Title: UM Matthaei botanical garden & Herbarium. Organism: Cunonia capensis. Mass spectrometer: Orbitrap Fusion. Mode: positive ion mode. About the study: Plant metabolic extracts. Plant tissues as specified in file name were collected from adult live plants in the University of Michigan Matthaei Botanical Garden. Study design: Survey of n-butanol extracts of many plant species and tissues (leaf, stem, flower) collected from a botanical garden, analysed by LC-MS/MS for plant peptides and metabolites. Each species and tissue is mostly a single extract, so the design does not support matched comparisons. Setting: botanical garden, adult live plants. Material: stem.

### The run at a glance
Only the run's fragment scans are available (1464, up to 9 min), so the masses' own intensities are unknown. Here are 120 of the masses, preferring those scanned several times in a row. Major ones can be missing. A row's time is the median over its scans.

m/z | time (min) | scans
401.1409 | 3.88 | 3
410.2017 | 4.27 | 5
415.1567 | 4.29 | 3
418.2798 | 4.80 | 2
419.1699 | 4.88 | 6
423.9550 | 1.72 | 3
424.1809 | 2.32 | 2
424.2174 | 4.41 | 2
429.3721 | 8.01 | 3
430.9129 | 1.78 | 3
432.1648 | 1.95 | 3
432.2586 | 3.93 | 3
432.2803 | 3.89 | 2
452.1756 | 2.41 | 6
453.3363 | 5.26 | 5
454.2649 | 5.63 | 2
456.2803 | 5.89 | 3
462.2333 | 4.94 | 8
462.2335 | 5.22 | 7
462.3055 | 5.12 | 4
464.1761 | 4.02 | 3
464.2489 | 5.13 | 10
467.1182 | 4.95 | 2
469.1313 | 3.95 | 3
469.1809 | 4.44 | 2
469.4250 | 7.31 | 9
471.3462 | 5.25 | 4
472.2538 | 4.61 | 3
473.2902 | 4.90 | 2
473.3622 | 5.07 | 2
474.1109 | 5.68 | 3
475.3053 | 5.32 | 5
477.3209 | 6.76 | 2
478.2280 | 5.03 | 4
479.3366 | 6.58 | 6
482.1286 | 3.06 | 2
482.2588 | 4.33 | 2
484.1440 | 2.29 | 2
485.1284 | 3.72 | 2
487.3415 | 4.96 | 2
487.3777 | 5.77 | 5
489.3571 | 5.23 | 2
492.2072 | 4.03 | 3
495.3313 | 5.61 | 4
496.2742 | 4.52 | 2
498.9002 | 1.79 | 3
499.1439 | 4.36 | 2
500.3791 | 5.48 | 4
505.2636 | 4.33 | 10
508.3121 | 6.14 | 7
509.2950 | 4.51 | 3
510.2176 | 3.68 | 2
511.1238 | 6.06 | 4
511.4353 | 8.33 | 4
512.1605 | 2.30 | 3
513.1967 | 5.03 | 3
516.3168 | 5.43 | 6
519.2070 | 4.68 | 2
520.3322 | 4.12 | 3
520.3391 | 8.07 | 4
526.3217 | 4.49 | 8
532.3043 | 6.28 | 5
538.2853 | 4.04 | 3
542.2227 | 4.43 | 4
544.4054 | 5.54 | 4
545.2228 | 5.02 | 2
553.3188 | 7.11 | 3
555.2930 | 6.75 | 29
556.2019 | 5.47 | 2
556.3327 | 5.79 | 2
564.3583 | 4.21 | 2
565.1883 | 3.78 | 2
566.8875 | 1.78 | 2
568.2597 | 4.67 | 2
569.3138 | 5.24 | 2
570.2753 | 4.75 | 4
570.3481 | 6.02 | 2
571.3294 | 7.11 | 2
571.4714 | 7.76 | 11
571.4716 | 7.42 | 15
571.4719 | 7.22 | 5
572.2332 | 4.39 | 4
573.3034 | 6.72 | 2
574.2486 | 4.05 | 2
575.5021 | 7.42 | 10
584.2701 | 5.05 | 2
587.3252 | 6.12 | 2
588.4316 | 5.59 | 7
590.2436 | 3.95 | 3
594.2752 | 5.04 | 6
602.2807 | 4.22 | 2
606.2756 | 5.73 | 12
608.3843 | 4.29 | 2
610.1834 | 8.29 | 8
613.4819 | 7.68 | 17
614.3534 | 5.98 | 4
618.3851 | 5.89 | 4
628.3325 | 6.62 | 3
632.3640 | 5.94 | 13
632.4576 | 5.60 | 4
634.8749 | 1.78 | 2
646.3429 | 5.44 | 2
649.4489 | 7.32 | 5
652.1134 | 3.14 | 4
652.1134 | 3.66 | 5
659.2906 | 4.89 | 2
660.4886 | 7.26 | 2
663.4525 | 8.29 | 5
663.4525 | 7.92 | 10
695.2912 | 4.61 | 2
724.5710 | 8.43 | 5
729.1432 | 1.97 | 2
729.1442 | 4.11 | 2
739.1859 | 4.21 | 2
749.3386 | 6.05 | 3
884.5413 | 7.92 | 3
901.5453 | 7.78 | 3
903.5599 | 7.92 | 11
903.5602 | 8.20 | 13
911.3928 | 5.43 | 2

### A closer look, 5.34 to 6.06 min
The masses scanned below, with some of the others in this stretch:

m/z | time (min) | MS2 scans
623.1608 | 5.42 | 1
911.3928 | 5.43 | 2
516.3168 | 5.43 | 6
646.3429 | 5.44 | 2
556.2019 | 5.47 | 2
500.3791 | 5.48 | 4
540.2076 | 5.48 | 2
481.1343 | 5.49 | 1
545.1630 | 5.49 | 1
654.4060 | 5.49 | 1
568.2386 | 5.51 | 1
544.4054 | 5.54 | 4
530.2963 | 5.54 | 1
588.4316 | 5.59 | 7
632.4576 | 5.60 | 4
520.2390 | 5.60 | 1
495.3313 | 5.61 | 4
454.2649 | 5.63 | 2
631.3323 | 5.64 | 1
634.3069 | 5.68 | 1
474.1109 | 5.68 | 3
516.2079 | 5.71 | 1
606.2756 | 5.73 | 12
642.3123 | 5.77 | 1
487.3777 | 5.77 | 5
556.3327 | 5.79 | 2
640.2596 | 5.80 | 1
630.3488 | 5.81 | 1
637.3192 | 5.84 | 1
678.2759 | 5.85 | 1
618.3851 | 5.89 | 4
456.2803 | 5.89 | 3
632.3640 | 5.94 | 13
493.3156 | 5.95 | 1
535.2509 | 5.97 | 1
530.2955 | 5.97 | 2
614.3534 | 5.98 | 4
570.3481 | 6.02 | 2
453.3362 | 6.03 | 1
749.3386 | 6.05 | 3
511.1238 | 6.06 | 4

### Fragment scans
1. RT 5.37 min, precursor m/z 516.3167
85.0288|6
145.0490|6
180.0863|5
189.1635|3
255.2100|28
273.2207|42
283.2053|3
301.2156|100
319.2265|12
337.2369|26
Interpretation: Likely formula C26H42O9 ([M+NH4]+, ion C26H46NO9+).
Peak formulas, by exact mass: 85.0288 C4H5O2+; 145.0490 C6H9O4+; 180.0863 C6H14NO5+; 255.2100 C19H27+; 273.2207 C19H29O+; 319.2265 C20H31O3+ (C6H15NO6 lost); 337.2369 C20H33O4+ (C6H13NO5 lost)

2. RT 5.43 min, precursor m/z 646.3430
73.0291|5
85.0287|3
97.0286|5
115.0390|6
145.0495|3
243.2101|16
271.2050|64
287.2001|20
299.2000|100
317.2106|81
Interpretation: Likely formula C31H48O13 ([M+NH4]+, ion C31H52NO13+).
Peak formulas, by exact mass: 73.0291 C3H5O2+; 97.0286 C5H5O2+; 115.0390 C5H7O3+; 243.2101 C18H27+; 271.2050 C19H27O+; 287.2001 C19H27O2+; 299.2000 C20H27O2+; 317.2106 C20H29O3+

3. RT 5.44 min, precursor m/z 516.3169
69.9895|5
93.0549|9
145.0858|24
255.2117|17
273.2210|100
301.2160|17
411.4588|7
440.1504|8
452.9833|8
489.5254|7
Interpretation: Best ion formula, uncertain: C26H46NO9+.
Peak formulas, by exact mass: 93.0549 C3H9O3+; 145.0858 C7H13O3+; 255.2117 C19H27+; 273.2210 C19H29O+

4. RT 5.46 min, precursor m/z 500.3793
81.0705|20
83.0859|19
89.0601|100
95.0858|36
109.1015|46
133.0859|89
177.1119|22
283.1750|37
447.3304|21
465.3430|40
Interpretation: Mass differences fit H2O + NH3 to 465.3430. Low-mass fragments fit 133.0859 C6H13O3+, 109.1015 C8H13+, 95.0858 C7H11+, 89.0601 C4H9O2+, 83.0859 C6H11+.

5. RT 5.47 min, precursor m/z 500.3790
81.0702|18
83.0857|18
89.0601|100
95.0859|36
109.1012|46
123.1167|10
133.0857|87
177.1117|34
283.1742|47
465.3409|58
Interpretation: Best ion formula, uncertain: C24H54NO9+. This spectrum alone may not be enough to confirm it.
Peak formulas, by exact mass: 81.0702 C6H9+; 83.0857 C6H11+; 89.0601 C4H9O2+; 95.0859 C7H11+; 109.1012 C8H13+; 123.1167 C9H15+; 133.0857 C6H13O3+; 177.1117 C8H17O4+; 465.3409 C24H49O8+ (H2O + NH3 lost)

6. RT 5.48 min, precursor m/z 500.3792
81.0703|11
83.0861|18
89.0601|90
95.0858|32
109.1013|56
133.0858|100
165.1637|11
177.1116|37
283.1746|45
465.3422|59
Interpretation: Mass differences fit H2O + NH3 to 465.3422. Low-mass fragments fit 165.1637 C12H21+, 133.0858 C6H13O3+, 109.1013 C8H13+, 95.0858 C7H11+, 89.0601 C4H9O2+, 81.0703 C6H9+.

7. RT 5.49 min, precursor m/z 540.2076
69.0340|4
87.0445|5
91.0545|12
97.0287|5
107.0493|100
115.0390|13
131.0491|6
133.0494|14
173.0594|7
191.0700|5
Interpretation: Likely formula C25H30O12 ([M+NH4]+, ion C25H34NO12+).
Candidates for C25H30O12 [M+NH4]+, with the chance of each: 0.12 O=C(OCc1ccccc1OC1OC(COC2OCC(O)(CO)C2O)C(O)C(O)C1O)c1ccccc1 (in silico); 0.88 something else
Peak formulas, by exact mass: 69.0340 C4H5O+; 87.0445 C4H7O2+; 91.0545 C7H7+; 97.0287 C5H5O2+; 107.0493 C7H7O+; 115.0390 C5H7O3+; 131.0491 C9H7O+; 133.0494 C5H9O4+; 173.0594 C11H9O2+; 191.0700 C11H11O3+

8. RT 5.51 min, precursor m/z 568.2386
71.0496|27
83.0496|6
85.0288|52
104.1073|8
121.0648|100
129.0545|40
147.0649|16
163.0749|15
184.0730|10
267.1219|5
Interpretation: Likely formula C27H34O12 ([M+NH4]+, ion C27H38NO12+).
Peak formulas, by exact mass: 71.0496 C4H7O+; 83.0496 C5H7O+; 85.0288 C4H5O2+; 121.0648 C8H9O+; 129.0545 C6H9O3+; 147.0649 C6H11O4+; 163.0749 C10H11O2+; 267.1219 C14H19O5+

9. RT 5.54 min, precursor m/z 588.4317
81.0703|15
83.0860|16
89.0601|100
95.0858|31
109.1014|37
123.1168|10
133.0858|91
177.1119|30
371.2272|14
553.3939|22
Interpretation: Likely formula C28H58O11 ([M+NH4]+, ion C28H62NO11+).
Peak formulas, by exact mass: 81.0703 C6H9+; 83.0860 C6H11+; 89.0601 C4H9O2+; 95.0858 C7H11+; 109.1014 C8H13+; 123.1168 C9H15+; 133.0858 C6H13O3+; 177.1119 C8H17O4+; 371.2272 C16H35O9+; 553.3939 C28H57O10+ (H2O + NH3 lost)

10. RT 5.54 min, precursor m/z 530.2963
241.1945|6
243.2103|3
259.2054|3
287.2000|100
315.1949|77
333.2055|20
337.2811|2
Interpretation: Likely formula C26H40O10 ([M+NH4]+, ion C26H44NO10+).
Peak formulas, by exact mass: 241.1945 C18H25+; 287.2000 C19H27O2+; 333.2055 C20H29O4+ (C6H15NO6 lost)

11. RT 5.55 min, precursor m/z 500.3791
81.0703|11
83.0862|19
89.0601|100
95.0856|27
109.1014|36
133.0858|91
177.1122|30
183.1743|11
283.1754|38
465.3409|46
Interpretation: Low-mass fragments fit 133.0858 C6H13O3+, 109.1014 C8H13+, 95.0856 C7H11+, 89.0601 C4H9O2+, 81.0703 C6H9+.

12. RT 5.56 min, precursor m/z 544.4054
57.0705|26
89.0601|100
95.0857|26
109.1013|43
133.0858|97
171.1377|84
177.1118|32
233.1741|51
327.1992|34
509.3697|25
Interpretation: Likely formula C26H54O10 ([M+NH4]+, ion C26H58NO10+). A better scan would help confirm this.
Candidates for C26H54O10 [M+NH4]+, with the chance of each: 0.31 CCCCCCCCC(O)COCCOCCOCCOCCOCCOCCOCCOCCO; 0.04 OCCCCCCCCCCOCCOCCOCCOCCOCCOCCOCCOCCO (in silico); 0.65 something else
Peak formulas, by exact mass: 57.0705 C4H9+; 89.0601 C4H9O2+; 95.0857 C7H11+; 109.1013 C8H13+; 133.0858 C6H13O3+; 171.1377 C10H19O2+; 177.1118 C8H17O4+; 233.1741 C12H25O4+; 509.3697 C26H53O9+ (H2O + NH3 lost)

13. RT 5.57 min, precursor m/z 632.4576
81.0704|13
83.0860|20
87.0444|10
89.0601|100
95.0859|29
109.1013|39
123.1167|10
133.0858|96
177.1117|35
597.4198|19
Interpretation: Likely formula C30H62O12 ([M+NH4]+, ion C30H66NO12+).
Candidates for C30H62O12 [M+NH4]+, with the chance of each: 0.09 OCCCCCCCCCCOCCOCCOCCOCCOCCOCCOCCOCCOCCOCCO (in silico); 0.05 CCCCCCCCC(O)COCCOCCOCCOCCOCCOCCOCCOCCOCCOCCO (in silico); 0.86 something else
Peak formulas, by exact mass: 81.0704 C6H9+; 83.0860 C6H11+; 87.0444 C4H7O2+; 89.0601 C4H9O2+; 95.0859 C7H11+; 109.1013 C8H13+; 123.1167 C9H15+; 133.0858 C6H13O3+; 177.1117 C8H17O4+; 597.4198 C30H61O11+ (H2O + NH3 lost)

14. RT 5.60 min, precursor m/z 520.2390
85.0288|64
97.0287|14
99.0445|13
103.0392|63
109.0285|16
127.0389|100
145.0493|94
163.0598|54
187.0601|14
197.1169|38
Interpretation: Likely formula C23H34O12 ([M+NH4]+, ion C23H38NO12+). A better scan would help confirm this.
Peak formulas, by exact mass: 85.0288 C4H5O2+; 97.0287 C5H5O2+; 99.0445 C5H7O2+; 103.0392 C4H7O3+; 109.0285 C6H5O2+; 127.0389 C6H7O3+; 145.0493 C6H9O4+; 163.0598 C6H11O5+; 187.0601 C8H11O5+; 197.1169 C11H17O3+

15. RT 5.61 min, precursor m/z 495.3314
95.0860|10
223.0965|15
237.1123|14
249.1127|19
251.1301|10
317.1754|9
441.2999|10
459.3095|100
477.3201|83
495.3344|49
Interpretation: Best ion formula, uncertain: C28H47O7+.
Peak formulas, by exact mass: 95.0860 C7H11+; 223.0965 C12H15O4+; 237.1123 C13H17O4+; 249.1127 C14H17O4+; 441.2999 C28H41O4+ (3 H2O lost); 459.3095 C28H43O5+ (2 H2O lost); 477.3201 C28H45O6+ (H2O lost); 495.3344 precursor

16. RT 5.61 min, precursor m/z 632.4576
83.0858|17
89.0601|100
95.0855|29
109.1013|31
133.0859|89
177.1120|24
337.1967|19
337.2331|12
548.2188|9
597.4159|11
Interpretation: Likely formula C30H62O12 ([M+NH4]+, ion C30H66NO12+).
Candidates for C30H62O12 [M+NH4]+, with the chance of each: 0.09 OCCCCCCCCCCOCCOCCOCCOCCOCCOCCOCCOCCOCCOCCO (in silico); 0.05 CCCCCCCCC(O)COCCOCCOCCOCCOCCOCCOCCOCCOCCOCCO (in silico); 0.86 something else
Peak formulas, by exact mass: 83.0858 C6H11+; 89.0601 C4H9O2+; 95.0855 C7H11+; 109.1013 C8H13+; 133.0859 C6H13O3+; 177.1120 C8H17O4+

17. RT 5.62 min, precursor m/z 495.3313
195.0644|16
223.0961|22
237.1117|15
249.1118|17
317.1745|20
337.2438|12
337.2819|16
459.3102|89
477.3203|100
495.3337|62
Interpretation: Best ion formula, uncertain: C28H47O7+.
Peak formulas, by exact mass: 195.0644 C10H11O4+; 223.0961 C12H15O4+; 237.1117 C13H17O4+; 249.1118 C14H17O4+; 459.3102 C28H43O5+ (2 H2O lost); 477.3203 C28H45O6+ (H2O lost); 495.3337 precursor

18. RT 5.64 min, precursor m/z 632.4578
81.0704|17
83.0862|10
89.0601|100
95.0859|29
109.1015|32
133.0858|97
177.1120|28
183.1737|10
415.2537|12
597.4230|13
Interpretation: Likely formula C30H62O12 ([M+NH4]+, ion C30H66NO12+).
Candidates for C30H62O12 [M+NH4]+, with the chance of each: 0.09 OCCCCCCCCCCOCCOCCOCCOCCOCCOCCOCCOCCOCCOCCO (in silico); 0.05 CCCCCCCCC(O)COCCOCCOCCOCCOCCOCCOCCOCCOCCOCCO (in silico); 0.86 something else
Peak formulas, by exact mass: 81.0704 C6H9+; 83.0862 C6H11+; 89.0601 C4H9O2+; 95.0859 C7H11+; 109.1015 C8H13+; 133.0858 C6H13O3+; 177.1120 C8H17O4+; 183.1737 C12H23O+; 415.2537 C18H39O10+

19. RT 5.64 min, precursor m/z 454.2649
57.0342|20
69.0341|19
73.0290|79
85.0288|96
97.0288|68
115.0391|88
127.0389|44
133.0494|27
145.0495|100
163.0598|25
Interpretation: Likely formula C20H36O10 ([M+NH4]+, ion C20H40NO10+).
Peak formulas, by exact mass: 57.0342 C3H5O+; 69.0341 C4H5O+; 73.0290 C3H5O2+; 85.0288 C4H5O2+; 97.0288 C5H5O2+; 115.0391 C5H7O3+; 127.0389 C6H7O3+; 133.0494 C5H9O4+; 145.0495 C6H9O4+; 163.0598 C6H11O5+

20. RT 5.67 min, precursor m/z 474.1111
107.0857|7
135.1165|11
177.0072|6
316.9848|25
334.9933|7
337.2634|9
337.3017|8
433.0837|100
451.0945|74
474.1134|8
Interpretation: Low-mass fragments fit 135.1165 C10H15+, 107.0857 C8H11+.

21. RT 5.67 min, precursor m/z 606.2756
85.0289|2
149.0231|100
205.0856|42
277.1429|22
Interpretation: Likely formula C27H40O14 ([M+NH4]+, ion C27H44NO14+).
Peak formulas, by exact mass: 149.0231 C8H5O3+; 205.0856 C12H13O3+; 277.1429 C16H21O4+

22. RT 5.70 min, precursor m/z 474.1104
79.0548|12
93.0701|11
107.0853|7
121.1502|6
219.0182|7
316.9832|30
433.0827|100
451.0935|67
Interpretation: Low-mass fragments fit 107.0853 C8H11+, 93.0701 C7H9+.

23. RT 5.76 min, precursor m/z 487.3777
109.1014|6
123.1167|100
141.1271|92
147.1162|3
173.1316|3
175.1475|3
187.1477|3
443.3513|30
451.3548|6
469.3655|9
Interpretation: Composition C31H51O4+; not identified further.
Peak formulas, by exact mass: 109.1014 C8H13+; 123.1167 C9H15+; 141.1271 C9H17O+; 443.3513 C29H47O3+ (C2H4O lost)

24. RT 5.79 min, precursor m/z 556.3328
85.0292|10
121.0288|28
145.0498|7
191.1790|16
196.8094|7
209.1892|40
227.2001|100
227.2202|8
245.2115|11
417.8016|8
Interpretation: Best ion formula, uncertain: C25H50NO12+. Another ion of the same compound would help confirm this.
Peak formulas, by exact mass: 85.0292 C4H5O2+; 121.0288 C7H5O2+; 145.0498 C6H9O4+; 191.1790 C14H23+; 209.1892 C14H25O+; 227.2001 C14H27O2+; 245.2115 C14H29O3+

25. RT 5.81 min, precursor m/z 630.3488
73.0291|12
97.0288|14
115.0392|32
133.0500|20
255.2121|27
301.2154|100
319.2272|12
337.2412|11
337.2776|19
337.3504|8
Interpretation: Low-mass fragments fit 133.0500 C5H9O4+, 115.0392 C5H7O3+, 97.0288 C5H5O2+.

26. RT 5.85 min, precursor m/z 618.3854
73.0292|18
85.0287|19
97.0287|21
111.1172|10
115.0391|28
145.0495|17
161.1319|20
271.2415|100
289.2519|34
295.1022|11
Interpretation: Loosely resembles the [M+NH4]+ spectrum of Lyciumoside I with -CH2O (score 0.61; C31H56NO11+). Low-mass fragments fit 145.0495 C6H9O4+, 115.0391 C5H7O3+, 111.1172 C8H15+, 97.0287 C5H5O2+, 85.0287 C4H5O2+.

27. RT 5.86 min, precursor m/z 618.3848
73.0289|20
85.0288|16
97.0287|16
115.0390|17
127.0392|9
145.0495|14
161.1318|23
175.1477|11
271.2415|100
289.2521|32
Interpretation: Tentative formulas, best first: C31H56NO11+, score 0.37. Low-mass fragments fit 145.0495 C6H9O4+, 127.0392 C6H7O3+, 115.0390 C5H7O3+, 97.0287 C5H5O2+, 85.0288 C4H5O2+.

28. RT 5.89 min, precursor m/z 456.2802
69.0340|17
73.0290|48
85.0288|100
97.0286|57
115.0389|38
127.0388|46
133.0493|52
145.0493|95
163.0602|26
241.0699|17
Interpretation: [M+NH4]+ of C20H38O10; a weak lead is CCCCCCCCOC1OC(COC2OC(C)C(O)C(O)C2O)C(O)C(O)C1O or something close to it.
Peak formulas, by exact mass: 69.0340 C4H5O+; 73.0290 C3H5O2+; 85.0288 C4H5O2+; 97.0286 C5H5O2+; 115.0389 C5H7O3+; 127.0388 C6H7O3+; 133.0493 C5H9O4+; 145.0493 C6H9O4+; 163.0602 C6H11O5+; 241.0699 C11H13O6+

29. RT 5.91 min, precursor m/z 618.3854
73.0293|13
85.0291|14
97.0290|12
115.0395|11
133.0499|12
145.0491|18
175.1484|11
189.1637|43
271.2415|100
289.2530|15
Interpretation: Low-mass fragments fit 133.0499 C5H9O4+.

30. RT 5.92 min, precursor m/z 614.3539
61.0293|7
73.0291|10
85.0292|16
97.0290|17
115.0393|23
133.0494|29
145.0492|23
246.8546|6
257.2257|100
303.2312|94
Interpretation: Likely formula C31H48O11 ([M+NH4]+, ion C31H52NO11+). A better scan would help confirm this.
Peak formulas, by exact mass: 61.0293 C2H5O2+; 73.0291 C3H5O2+; 85.0292 C4H5O2+; 97.0290 C5H5O2+; 115.0393 C5H7O3+; 133.0494 C5H9O4+; 145.0492 C6H9O4+; 257.2257 C19H29+; 303.2312 C20H31O2+

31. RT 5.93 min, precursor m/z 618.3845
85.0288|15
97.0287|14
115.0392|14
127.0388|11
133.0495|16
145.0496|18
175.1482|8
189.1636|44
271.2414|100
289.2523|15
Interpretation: Tentative formulas, best first: C31H56NO11+, score 0.69. Assuming C31H56NO11+: assigned product ions: 289.2523 C20H33O+, 271.2414 C20H31+, 189.1636 C14H21+, 175.1482 C13H19+, 145.0496 C6H9O4+, 133.0495 C5H9O4+, 127.0388 C6H7O3+, 115.0392 C5H7O3+, 97.0287 C5H5O2+, 85.0288 C4H5O2+.

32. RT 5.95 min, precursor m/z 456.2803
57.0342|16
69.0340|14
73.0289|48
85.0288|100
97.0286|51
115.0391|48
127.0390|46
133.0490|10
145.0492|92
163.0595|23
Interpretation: [M+NH4]+ of C20H38O10; a weak lead is CCCCCCCCOC1OC(COC2OC(C)C(O)C(O)C2O)C(O)C(O)C1O or something close to it.
Peak formulas, by exact mass: 57.0342 C3H5O+; 69.0340 C4H5O+; 73.0289 C3H5O2+; 85.0288 C4H5O2+; 97.0286 C5H5O2+; 115.0391 C5H7O3+; 127.0390 C6H7O3+; 133.0490 C5H9O4+; 145.0492 C6H9O4+; 163.0595 C6H11O5+

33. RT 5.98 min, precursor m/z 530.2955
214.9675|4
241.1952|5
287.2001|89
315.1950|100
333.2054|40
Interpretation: Likely formula C26H40O10 ([M+NH4]+, ion C26H44NO10+).
Peak formulas, by exact mass: 241.1952 C18H25+; 287.2001 C19H27O2+; 333.2054 C20H29O4+ (C6H15NO6 lost)

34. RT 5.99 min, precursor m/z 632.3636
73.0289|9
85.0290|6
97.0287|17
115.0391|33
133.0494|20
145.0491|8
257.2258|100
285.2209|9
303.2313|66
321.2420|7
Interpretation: Likely formula C31H50O12 ([M+NH4]+, ion C31H54NO12+).
Peak formulas, by exact mass: 73.0289 C3H5O2+; 85.0290 C4H5O2+; 97.0287 C5H5O2+; 115.0391 C5H7O3+; 133.0494 C5H9O4+; 145.0491 C6H9O4+; 257.2258 C19H29+; 285.2209 C20H29O+; 303.2313 C20H31O2+; 321.2420 C20H33O3+

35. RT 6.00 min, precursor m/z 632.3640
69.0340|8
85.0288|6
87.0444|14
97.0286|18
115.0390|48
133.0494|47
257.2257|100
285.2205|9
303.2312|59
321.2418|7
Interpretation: Likely formula C31H50O12 ([M+NH4]+, ion C31H54NO12+).
Peak formulas, by exact mass: 69.0340 C4H5O+; 85.0288 C4H5O2+; 87.0444 C4H7O2+; 97.0286 C5H5O2+; 115.0390 C5H7O3+; 133.0494 C5H9O4+; 257.2257 C19H29+; 285.2205 C20H29O+; 303.2312 C20H31O2+; 321.2418 C20H33O3+

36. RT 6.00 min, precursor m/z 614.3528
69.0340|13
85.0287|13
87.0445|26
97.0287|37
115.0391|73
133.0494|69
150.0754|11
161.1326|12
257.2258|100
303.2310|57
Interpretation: Likely formula C31H48O11 ([M+NH4]+, ion C31H52NO11+). A better scan would help confirm this.
Peak formulas, by exact mass: 69.0340 C4H5O+; 85.0287 C4H5O2+; 87.0445 C4H7O2+; 97.0287 C5H5O2+; 115.0391 C5H7O3+; 133.0494 C5H9O4+; 150.0754 C5H12NO4+; 161.1326 C12H17+; 257.2258 C19H29+; 303.2310 C20H31O2+

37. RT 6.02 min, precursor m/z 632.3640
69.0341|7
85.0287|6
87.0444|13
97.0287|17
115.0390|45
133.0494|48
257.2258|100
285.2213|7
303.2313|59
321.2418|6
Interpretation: Likely formula C31H50O12 ([M+NH4]+, ion C31H54NO12+). Likely class: Prenol lipids.
Peak formulas, by exact mass: 69.0341 C4H5O+; 85.0287 C4H5O2+; 87.0444 C4H7O2+; 97.0287 C5H5O2+; 115.0390 C5H7O3+; 133.0494 C5H9O4+; 257.2258 C19H29+; 285.2213 C20H29O+; 303.2313 C20H31O2+; 321.2418 C20H33O3+

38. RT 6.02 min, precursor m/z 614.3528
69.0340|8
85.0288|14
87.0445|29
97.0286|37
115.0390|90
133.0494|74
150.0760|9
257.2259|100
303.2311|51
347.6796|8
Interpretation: Likely formula C31H48O11 ([M+NH4]+, ion C31H52NO11+). A better scan would help confirm this.
Peak formulas, by exact mass: 69.0340 C4H5O+; 85.0288 C4H5O2+; 87.0445 C4H7O2+; 97.0286 C5H5O2+; 115.0390 C5H7O3+; 133.0494 C5H9O4+; 150.0760 C5H12NO4+; 257.2259 C19H29+; 303.2311 C20H31O2+

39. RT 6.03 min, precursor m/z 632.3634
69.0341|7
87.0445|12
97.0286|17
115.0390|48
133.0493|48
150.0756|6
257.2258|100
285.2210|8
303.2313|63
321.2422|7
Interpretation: Likely formula C31H50O12 ([M+NH4]+, ion C31H54NO12+).
Peak formulas, by exact mass: 69.0341 C4H5O+; 87.0445 C4H7O2+; 97.0286 C5H5O2+; 115.0390 C5H7O3+; 133.0493 C5H9O4+; 150.0756 C5H12NO4+; 257.2258 C19H29+; 285.2210 C20H29O+; 303.2313 C20H31O2+; 321.2422 C20H33O3+

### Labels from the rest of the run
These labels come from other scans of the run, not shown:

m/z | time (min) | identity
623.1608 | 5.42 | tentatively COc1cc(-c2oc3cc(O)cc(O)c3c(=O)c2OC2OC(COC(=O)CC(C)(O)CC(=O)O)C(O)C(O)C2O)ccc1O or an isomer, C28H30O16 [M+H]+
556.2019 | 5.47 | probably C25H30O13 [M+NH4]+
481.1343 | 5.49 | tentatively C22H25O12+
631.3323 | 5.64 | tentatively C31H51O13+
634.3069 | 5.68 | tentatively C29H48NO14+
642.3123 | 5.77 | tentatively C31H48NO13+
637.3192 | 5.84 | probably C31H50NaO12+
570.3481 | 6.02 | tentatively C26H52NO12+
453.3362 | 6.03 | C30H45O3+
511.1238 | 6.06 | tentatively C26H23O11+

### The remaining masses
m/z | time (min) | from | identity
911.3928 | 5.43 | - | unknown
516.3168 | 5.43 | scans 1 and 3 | probably C26H42O9 [M+NH4]+
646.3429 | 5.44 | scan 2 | probably C31H48O13 [M+NH4]+
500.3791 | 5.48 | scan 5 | tentatively C24H54NO9+
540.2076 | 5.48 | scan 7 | probably C25H30O12 [M+NH4]+
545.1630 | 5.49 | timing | probably [M+Na]+ of the molecule that gives 540.2076 (C25H30O12)
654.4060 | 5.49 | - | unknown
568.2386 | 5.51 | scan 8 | probably C27H34O12 [M+NH4]+
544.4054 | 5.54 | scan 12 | probably C26H54O10 [M+NH4]+
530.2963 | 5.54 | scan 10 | probably C26H40O10 [M+NH4]+
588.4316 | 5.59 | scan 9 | probably C28H58O11 [M+NH4]+
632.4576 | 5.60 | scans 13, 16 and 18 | probably C30H62O12 [M+NH4]+
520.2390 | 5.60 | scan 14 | probably C23H34O12 [M+NH4]+
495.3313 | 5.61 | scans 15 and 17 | tentatively C28H47O7+
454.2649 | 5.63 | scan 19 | probably C20H36O10 [M+NH4]+
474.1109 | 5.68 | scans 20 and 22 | unknown
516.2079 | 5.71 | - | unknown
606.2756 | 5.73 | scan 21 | probably C27H40O14 [M+NH4]+
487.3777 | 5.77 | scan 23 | C31H51O4+
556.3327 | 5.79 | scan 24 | tentatively C25H50NO12+
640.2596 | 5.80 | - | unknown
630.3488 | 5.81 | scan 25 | unknown
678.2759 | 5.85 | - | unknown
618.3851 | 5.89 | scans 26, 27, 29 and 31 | unknown
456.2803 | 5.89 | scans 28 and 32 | tentatively CCCCCCCCOC1OC(COC2OC(C)C(O)C(O)C2O)C(O)C(O)C1O or an isomer, C20H38O10 [M+NH4]+
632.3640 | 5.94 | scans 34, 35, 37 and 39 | probably C31H50O12 [M+NH4]+
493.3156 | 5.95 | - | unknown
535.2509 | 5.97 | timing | probably [M+Na]+ of the molecule that gives 530.2955 (C26H40O10)
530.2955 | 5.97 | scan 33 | probably C26H40O10 [M+NH4]+
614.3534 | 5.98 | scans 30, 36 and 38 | probably C31H48O11 [M+NH4]+
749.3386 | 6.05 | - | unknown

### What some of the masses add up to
- At 5.48 min, 2 masses probably come from one molecule, C25H30O12: 540.2076 [M+NH4]+ and 545.1630 [M+Na]+.
- At 5.97 min, 2 masses probably come from one molecule, C26H40O10: 530.2955 [M+NH4]+ and 535.2509 [M+Na]+.